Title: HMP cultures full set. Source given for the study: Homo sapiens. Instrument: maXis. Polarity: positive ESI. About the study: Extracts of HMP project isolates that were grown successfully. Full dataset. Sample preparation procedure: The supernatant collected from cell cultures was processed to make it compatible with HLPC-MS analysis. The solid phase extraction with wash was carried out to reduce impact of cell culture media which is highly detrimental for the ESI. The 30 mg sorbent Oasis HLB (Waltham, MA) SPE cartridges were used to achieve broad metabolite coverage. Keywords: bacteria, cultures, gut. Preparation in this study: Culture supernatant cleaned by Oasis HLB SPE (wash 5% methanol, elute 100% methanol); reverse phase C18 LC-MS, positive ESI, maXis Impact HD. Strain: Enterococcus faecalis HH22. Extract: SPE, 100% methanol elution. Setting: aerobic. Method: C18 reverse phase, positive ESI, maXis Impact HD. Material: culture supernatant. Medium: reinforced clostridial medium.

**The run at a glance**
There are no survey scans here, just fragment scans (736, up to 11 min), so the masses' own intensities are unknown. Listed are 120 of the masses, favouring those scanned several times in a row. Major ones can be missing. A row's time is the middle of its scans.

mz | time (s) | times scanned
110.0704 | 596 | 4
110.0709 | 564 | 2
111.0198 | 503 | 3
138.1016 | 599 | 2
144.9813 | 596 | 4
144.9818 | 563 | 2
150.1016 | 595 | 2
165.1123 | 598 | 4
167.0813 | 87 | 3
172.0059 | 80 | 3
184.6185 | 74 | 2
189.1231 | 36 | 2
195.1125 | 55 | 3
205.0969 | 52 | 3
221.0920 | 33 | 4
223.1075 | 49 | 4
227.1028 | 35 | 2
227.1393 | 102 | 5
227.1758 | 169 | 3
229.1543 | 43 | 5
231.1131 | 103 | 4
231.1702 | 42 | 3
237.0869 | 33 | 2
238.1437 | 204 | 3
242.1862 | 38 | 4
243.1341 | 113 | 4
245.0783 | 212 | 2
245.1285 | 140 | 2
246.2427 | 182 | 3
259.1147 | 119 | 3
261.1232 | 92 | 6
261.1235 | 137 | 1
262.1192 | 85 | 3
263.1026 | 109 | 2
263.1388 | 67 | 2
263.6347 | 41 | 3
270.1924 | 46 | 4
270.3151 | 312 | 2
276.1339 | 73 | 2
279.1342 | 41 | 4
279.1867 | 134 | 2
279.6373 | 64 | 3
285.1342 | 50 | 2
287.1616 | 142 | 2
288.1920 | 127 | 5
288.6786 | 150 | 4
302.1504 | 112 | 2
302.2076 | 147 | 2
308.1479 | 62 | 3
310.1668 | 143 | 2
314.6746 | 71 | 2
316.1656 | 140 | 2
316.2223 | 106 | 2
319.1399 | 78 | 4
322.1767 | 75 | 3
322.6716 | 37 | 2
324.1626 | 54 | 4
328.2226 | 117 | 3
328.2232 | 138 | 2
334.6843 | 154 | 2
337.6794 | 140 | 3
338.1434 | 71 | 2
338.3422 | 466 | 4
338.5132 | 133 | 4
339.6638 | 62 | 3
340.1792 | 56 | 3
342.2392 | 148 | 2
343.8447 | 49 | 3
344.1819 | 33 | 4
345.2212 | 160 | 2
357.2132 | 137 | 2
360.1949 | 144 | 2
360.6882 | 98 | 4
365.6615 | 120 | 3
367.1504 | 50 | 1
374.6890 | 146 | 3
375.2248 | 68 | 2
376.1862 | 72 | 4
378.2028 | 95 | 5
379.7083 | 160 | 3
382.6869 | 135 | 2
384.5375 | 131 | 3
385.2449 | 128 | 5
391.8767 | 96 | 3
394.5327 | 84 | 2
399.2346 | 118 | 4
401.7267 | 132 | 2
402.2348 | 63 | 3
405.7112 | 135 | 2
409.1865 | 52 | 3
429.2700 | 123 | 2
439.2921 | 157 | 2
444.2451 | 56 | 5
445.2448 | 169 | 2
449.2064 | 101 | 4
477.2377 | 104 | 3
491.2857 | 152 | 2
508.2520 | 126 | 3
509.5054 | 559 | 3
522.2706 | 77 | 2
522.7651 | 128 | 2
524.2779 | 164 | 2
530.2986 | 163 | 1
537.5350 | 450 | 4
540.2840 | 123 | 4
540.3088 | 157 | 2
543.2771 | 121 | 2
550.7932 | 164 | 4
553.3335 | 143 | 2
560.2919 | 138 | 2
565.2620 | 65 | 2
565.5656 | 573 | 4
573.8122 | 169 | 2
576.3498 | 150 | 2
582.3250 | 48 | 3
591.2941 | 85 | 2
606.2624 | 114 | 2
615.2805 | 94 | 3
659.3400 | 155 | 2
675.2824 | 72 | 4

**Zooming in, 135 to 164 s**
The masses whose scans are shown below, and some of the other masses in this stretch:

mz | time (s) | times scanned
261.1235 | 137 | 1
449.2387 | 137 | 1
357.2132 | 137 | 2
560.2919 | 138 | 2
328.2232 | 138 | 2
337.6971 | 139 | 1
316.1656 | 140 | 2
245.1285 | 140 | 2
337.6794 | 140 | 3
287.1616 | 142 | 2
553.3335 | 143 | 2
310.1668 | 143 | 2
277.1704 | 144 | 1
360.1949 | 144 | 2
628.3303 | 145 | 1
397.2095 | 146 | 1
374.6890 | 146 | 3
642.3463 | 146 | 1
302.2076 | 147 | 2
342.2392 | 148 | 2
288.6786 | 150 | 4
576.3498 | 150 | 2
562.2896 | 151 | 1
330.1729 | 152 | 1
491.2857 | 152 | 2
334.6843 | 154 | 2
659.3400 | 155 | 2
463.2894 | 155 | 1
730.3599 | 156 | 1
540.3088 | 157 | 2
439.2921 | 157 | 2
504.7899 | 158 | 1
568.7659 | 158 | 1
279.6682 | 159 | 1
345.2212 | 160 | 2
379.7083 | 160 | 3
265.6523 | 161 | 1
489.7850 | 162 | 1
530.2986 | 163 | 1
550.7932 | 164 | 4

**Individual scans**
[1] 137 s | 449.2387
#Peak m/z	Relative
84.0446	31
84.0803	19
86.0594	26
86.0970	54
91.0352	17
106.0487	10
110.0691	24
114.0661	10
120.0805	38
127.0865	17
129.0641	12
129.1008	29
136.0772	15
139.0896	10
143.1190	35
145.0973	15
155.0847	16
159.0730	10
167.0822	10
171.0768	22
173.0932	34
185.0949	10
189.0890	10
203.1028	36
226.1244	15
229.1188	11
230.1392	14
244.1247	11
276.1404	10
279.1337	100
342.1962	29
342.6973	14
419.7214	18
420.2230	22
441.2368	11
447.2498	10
Best ion formula, uncertain: C22H33N4O6+. (p = 0.58).
Structure candidates for C22H32N4O6 [M+H]+, most likely first: CC(C)CC(N)C(=O)NCC(=O)N1CC(O)CC1C(=O)NC(Cc1ccccc1)C(=O)O (in silico) (0.11) | something else (0.89)
Fragment ions: 279.1337 C14H19N2O4+ | 244.1247 C19H16+• | 230.1392 C11H20NO4+ | 229.1188 C10H17N2O4+ | 203.1028 C8H15N2O4+ | 185.0949 C13H13O+ | 173.0932 C10H11N3+• | 171.0768 C7H11N2O3+ | 167.0822 C8H11N2O2+ | 155.0847 C12H11+ | 145.0973 C6H13N2O2+ | 129.1008 C6H13N2O+ | 127.0865 C6H11N2O+ | 114.0661 C4H8N3O+ | 106.0487 C3H8NO3+ | 86.0970 C5H12N+ | 86.0594 C4H8NO+ | 84.0803 C5H10N+ | 84.0446 C4H6NO+

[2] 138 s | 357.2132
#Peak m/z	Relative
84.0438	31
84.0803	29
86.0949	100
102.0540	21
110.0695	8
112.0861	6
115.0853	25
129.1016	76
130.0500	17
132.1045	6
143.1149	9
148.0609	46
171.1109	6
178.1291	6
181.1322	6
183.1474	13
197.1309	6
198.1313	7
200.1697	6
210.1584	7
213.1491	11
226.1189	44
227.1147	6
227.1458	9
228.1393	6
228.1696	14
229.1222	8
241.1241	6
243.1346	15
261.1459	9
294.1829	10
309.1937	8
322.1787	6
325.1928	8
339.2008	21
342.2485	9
Likely formula C16H28N4O5 ([M+H]+, ion C16H29N4O5+). (p = 0.84).
Fragment ions: 339.2008 C16H27N4O4+ (loss of H2O) | 243.1346 C11H19N2O4+ | 228.1696 C11H22N3O2+ | 228.1393 C15H18NO+ | 226.1189 C10H16N3O3+ | 213.1491 C12H21O3+ | 210.1584 C11H20N3O+ | 183.1474 C10H19N2O+ | 181.1322 C10H17N2O+ | 148.0609 C5H10NO4+ | 130.0500 C5H8NO3+ | 129.1016 C6H13N2O+ | 115.0853 C5H11N2O+ | 112.0861 C5H10N3+ | 102.0540 C4H8NO2+ | 84.0803 C5H10N+ | 84.0438 C4H6NO+

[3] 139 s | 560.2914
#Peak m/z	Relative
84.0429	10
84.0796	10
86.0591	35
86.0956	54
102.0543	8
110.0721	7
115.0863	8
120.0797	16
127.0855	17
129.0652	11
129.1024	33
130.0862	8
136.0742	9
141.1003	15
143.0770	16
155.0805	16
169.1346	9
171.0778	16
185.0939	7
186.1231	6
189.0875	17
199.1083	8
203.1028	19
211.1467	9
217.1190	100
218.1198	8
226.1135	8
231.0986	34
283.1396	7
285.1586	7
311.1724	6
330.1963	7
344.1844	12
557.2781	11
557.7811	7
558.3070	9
Likely formula C24H41N5O10 ([M+H]+, ion C24H42N5O10+). (p = 0.76).
Fragment ions: 344.1844 C17H28O7+• | 330.1963 C10H28N5O7+ | 285.1586 C17H21N2O2+ | 231.0986 C9H15N2O5+ | 226.1135 C5H16N5O5+ | 217.1190 C9H17N2O4+ | 211.1467 C16H19+ | 203.1028 C8H15N2O4+ | 199.1083 C9H15N2O3+ | 189.0875 C7H13N2O4+ | 186.1231 C8H16N3O2+ | 171.0778 C10H9N3+• | 155.0805 C7H11N2O2+ | 130.0862 C6H12NO2+ | 129.1024 C6H13N2O+ | 129.0652 C5H9N2O2+ | 127.0855 C6H11N2O+ | 115.0863 C5H11N2O+ | 102.0543 C4H8NO2+ | 86.0956 C5H12N+ | 86.0591 C4H8NO+ | 84.0796 C5H10N+

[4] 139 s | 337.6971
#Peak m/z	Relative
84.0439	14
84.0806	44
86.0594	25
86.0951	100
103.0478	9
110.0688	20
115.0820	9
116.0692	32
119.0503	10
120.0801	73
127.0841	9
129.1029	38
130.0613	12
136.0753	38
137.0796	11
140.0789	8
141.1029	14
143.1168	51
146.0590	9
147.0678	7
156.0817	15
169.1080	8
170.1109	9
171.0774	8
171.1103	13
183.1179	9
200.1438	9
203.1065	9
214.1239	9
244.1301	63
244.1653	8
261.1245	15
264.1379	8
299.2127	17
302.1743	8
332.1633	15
Low-mass fragments fit 129.1029 C6H13N2O+, 116.0692 C5H10NO2+, 86.0951 C5H12N+, 86.0594 C4H8NO+, 84.0806 C5H10N+, 84.0439 C4H6NO+. Formula: undetermined. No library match.

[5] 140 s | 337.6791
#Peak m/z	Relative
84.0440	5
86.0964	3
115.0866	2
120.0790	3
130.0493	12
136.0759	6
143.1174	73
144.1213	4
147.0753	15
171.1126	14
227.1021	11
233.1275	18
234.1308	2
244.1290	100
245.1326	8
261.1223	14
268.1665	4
Low-mass fragments fit 136.0759 C8H10NO+, 130.0493 C5H8NO3+, 84.0440 C4H6NO+. Formula: undetermined. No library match.

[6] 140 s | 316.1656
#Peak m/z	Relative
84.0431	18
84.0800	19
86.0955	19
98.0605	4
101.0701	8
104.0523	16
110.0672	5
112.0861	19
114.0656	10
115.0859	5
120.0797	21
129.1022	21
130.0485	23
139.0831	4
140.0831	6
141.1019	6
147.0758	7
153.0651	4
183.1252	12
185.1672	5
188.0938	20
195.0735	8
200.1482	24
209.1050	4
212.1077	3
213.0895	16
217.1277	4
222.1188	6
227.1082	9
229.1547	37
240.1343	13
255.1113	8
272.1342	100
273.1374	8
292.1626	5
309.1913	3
Low-mass fragments fit 115.0859 C5H11N2O+, 101.0701 C4H9N2O+, 86.0955 C5H12N+, 84.0800 C5H10N+. Formula: undetermined. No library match.

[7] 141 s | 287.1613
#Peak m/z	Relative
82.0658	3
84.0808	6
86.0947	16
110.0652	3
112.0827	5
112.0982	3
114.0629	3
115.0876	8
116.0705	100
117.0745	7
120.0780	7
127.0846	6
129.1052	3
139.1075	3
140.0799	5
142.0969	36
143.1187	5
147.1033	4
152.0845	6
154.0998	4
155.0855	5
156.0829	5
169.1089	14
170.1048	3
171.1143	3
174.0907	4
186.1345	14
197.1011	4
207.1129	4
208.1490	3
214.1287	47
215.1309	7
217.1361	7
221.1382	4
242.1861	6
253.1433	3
Low-mass fragments fit 143.1187 C7H15N2O+, 116.0705 C5H10NO2+, 84.0808 C5H10N+. Formula: undetermined. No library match.

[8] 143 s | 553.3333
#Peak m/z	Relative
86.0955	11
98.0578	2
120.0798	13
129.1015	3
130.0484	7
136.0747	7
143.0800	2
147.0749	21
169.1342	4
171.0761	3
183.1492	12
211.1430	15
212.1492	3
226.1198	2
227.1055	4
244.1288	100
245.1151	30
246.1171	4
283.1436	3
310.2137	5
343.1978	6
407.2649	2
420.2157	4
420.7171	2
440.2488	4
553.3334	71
Tentatively CC(C)CC(N)C(=O)N1CCCC1C(=O)NC(C(=O)N1CCCC1C(=O)NC(CCC(N)=O)C(=O)O)C(C)C or a related isomer (C26H44N6O7, [M+H]+). (p = 0.57).
Fragment ions: 553.3334 C26H45N6O7+ (precursor) | 343.1978 C15H27N4O5+ | 244.1288 C10H18N3O4+ | 227.1055 C15H15O2+ | 211.1430 C11H19N2O2+ | 183.1492 C10H19N2O+ | 136.0747 C8H10NO+ | 86.0955 C5H12N+

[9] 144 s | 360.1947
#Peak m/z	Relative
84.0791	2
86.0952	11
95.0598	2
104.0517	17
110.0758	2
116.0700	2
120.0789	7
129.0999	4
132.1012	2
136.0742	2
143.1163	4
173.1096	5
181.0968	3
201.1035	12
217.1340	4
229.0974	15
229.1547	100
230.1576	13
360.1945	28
Likely formula C16H29N3O4S ([M+H]+, ion C16H30N3O4S+). (p = 0.91).
Structure candidates for C16H29N3O4S [M+H]+, most likely first: Met-Pro-Ile, CCC(C)C(NC(=O)C1CCCN1C(=O)C(N)CCSC)C(=O)O (0.26) | Met-Pro-Leu, CSCCC(N)C(=O)N1CCCC1C(=O)NC(CC(C)C)C(=O)O (0.21) | something else (0.53)
Fragment ions: 360.1945 C16H30N3O4S+ (precursor) | 229.1547 C11H21N2O3+ | 201.1035 C9H17N2OS+ | 173.1096 C8H17N2S+ | 104.0517 C4H10NS+ | 86.0952 C5H12N+

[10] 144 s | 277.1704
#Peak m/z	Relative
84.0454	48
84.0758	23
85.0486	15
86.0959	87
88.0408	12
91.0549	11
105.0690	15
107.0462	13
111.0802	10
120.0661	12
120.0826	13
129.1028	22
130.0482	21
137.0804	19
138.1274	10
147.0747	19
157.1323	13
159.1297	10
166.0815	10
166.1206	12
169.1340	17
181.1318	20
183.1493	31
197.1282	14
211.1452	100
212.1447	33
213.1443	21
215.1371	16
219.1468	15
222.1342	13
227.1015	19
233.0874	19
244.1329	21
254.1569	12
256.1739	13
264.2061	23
Low-mass fragments fit 169.1340 C9H17N2O+, 138.1274 C9H16N+, 129.1028 C6H13N2O+, 91.0549 C7H7+, 86.0959 C5H12N+. Formula: undetermined. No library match.

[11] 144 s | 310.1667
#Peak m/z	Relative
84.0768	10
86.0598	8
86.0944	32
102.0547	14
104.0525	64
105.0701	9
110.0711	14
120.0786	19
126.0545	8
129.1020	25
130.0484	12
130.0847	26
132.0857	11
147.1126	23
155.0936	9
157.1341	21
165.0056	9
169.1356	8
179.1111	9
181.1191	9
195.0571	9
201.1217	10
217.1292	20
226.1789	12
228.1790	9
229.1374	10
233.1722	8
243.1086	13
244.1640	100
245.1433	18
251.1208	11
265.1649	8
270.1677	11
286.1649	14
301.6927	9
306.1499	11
Low-mass fragments fit 157.1341 C8H17N2O+, 105.0701 C8H9+, 102.0547 C4H8NO2+, 86.0598 C4H8NO+. Formula: undetermined. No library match.

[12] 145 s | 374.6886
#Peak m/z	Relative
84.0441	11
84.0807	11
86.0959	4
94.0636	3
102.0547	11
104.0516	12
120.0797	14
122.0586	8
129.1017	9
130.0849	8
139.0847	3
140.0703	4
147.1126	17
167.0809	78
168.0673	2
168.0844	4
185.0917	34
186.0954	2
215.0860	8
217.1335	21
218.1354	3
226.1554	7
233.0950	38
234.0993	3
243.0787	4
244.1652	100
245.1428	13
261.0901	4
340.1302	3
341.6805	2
Low-mass fragments fit 102.0547 C4H8NO2+, 84.0807 C5H10N+, 84.0441 C4H6NO+. Formula: undetermined. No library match.

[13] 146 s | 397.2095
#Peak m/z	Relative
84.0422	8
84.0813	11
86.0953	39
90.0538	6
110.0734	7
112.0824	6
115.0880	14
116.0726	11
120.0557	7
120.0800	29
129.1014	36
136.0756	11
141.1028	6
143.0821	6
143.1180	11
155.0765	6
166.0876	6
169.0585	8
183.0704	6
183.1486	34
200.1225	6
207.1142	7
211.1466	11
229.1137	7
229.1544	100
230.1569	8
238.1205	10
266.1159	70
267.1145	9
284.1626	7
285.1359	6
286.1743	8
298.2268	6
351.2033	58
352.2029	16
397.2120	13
Likely formula C18H28N4O6 ([M+H]+, ion C18H29N4O6+). (p = 0.87). Class: Polypeptides.
Structure candidates for C18H28N4O6 [M+H]+, most likely first: CCC(C)C(NC(=O)C1CCCN1C(=O)CNC(=O)C1CCC(=O)N1)C(=O)O (in silico) (0.18) | CC(C)CC(NC(=O)C1CCCN1C(=O)CNC(=O)C1CCC(=O)N1)C(=O)O (in silico) (0.05) | something else (0.77)
Fragment ions: 351.2033 C17H27N4O4+ (loss of CH2O2) | 286.1743 C13H24N3O4+ | 266.1159 C17H16NO2+ | 238.1205 C16H16NO+ | 229.1544 C11H21N2O3+ | 229.1137 C5H17N4O6+ | 211.1466 C16H19+ | 183.1486 C10H19N2O+ | 143.1180 C7H15N2O+ | 143.0821 C6H11N2O2+ | 141.1028 C7H13N2O+ | 136.0756 C8H10NO+ | 129.1014 C6H13N2O+ | 120.0557 C6H6N3+ | 90.0538 C3H8NO2+ | 86.0953 C5H12N+ | 84.0813 C5H10N+

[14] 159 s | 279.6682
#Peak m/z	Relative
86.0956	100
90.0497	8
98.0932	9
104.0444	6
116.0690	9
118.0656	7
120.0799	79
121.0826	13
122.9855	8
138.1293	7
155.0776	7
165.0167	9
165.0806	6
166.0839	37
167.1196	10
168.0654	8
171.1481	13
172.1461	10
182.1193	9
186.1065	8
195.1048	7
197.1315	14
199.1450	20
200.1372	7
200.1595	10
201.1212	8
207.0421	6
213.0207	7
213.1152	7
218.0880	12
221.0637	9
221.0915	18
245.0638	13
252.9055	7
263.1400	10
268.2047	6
Formula: undetermined. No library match.

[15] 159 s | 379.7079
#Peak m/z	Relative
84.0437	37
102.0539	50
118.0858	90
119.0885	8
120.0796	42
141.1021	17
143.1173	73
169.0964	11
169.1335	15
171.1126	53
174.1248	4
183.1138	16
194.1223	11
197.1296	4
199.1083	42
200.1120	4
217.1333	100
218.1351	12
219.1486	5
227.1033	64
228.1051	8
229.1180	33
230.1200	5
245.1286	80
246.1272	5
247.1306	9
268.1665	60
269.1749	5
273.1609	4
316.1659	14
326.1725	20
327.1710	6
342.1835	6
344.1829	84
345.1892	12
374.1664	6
Low-mass fragments fit 118.0858 C5H12NO2+, 102.0539 C4H8NO2+, 84.0437 C4H6NO+. Formula: undetermined. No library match.

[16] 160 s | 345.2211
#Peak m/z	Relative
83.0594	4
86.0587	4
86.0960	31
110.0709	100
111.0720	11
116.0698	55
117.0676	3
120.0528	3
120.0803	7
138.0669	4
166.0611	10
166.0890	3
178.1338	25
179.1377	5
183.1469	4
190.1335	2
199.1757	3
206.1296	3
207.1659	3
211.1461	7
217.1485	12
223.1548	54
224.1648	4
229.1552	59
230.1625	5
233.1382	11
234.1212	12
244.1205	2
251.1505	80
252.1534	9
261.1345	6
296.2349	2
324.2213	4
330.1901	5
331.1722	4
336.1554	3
Low-mass fragments fit 116.0698 C5H10NO2+, 86.0960 C5H12N+. Formula: undetermined. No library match.

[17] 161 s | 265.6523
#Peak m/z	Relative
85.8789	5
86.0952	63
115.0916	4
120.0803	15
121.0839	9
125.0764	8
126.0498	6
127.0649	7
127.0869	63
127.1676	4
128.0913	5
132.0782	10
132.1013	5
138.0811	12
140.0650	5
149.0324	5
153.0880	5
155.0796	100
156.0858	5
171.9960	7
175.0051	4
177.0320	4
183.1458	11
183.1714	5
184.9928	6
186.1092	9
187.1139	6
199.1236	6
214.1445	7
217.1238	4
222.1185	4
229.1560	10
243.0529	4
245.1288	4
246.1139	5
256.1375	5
Formula: undetermined. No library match.

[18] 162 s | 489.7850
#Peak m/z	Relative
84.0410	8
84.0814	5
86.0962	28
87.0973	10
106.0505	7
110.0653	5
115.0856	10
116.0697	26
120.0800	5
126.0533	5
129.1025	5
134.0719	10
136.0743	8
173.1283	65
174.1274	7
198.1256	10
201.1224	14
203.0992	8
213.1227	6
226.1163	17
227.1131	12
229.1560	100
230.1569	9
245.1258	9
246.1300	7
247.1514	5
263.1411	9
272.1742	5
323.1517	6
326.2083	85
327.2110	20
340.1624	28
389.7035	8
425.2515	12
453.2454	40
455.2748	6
Low-mass fragments fit 174.1274 C12H16N+, 129.1025 C6H13N2O+, 116.0697 C5H10NO2+, 115.0856 C5H11N2O+, 86.0962 C5H12N+. Formula: undetermined. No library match.

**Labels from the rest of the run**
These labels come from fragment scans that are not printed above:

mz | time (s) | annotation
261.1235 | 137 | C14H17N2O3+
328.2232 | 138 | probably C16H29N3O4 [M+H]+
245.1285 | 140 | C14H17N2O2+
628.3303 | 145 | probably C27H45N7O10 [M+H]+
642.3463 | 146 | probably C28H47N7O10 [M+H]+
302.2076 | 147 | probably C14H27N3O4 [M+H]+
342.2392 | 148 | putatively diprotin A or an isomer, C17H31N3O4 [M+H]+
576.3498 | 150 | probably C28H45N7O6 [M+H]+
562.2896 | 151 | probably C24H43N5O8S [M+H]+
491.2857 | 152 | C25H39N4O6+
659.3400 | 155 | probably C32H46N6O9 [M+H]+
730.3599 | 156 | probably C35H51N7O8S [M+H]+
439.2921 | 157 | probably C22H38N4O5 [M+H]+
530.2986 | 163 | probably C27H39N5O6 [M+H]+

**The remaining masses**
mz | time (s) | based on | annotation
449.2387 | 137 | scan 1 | tentatively C22H33N4O6+
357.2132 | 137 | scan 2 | probably C16H28N4O5 [M+H]+
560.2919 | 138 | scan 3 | probably C24H41N5O10 [M+H]+
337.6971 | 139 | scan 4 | unassigned
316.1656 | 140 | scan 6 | unassigned
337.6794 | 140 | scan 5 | unassigned
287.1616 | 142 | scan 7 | unassigned
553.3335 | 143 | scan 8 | tentatively CC(C)CC(N)C(=O)N1CCCC1C(=O)NC(C(=O)N1CCCC1C(=O)NC(CCC(N)=O)C(=O)O)C(C)C or an isomer, C26H44N6O7 [M+H]+
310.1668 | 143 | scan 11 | unassigned
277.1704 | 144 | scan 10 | unassigned
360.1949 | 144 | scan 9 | probably C16H29N3O4S [M+H]+
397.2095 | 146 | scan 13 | probably C18H28N4O6 [M+H]+
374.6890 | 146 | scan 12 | unassigned
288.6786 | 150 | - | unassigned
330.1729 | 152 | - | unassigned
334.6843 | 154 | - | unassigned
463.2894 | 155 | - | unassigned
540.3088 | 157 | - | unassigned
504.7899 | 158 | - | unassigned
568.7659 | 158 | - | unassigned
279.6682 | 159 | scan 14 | unassigned
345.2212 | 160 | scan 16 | unassigned
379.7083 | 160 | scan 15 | unassigned
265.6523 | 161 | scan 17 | unassigned
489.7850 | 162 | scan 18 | unassigned
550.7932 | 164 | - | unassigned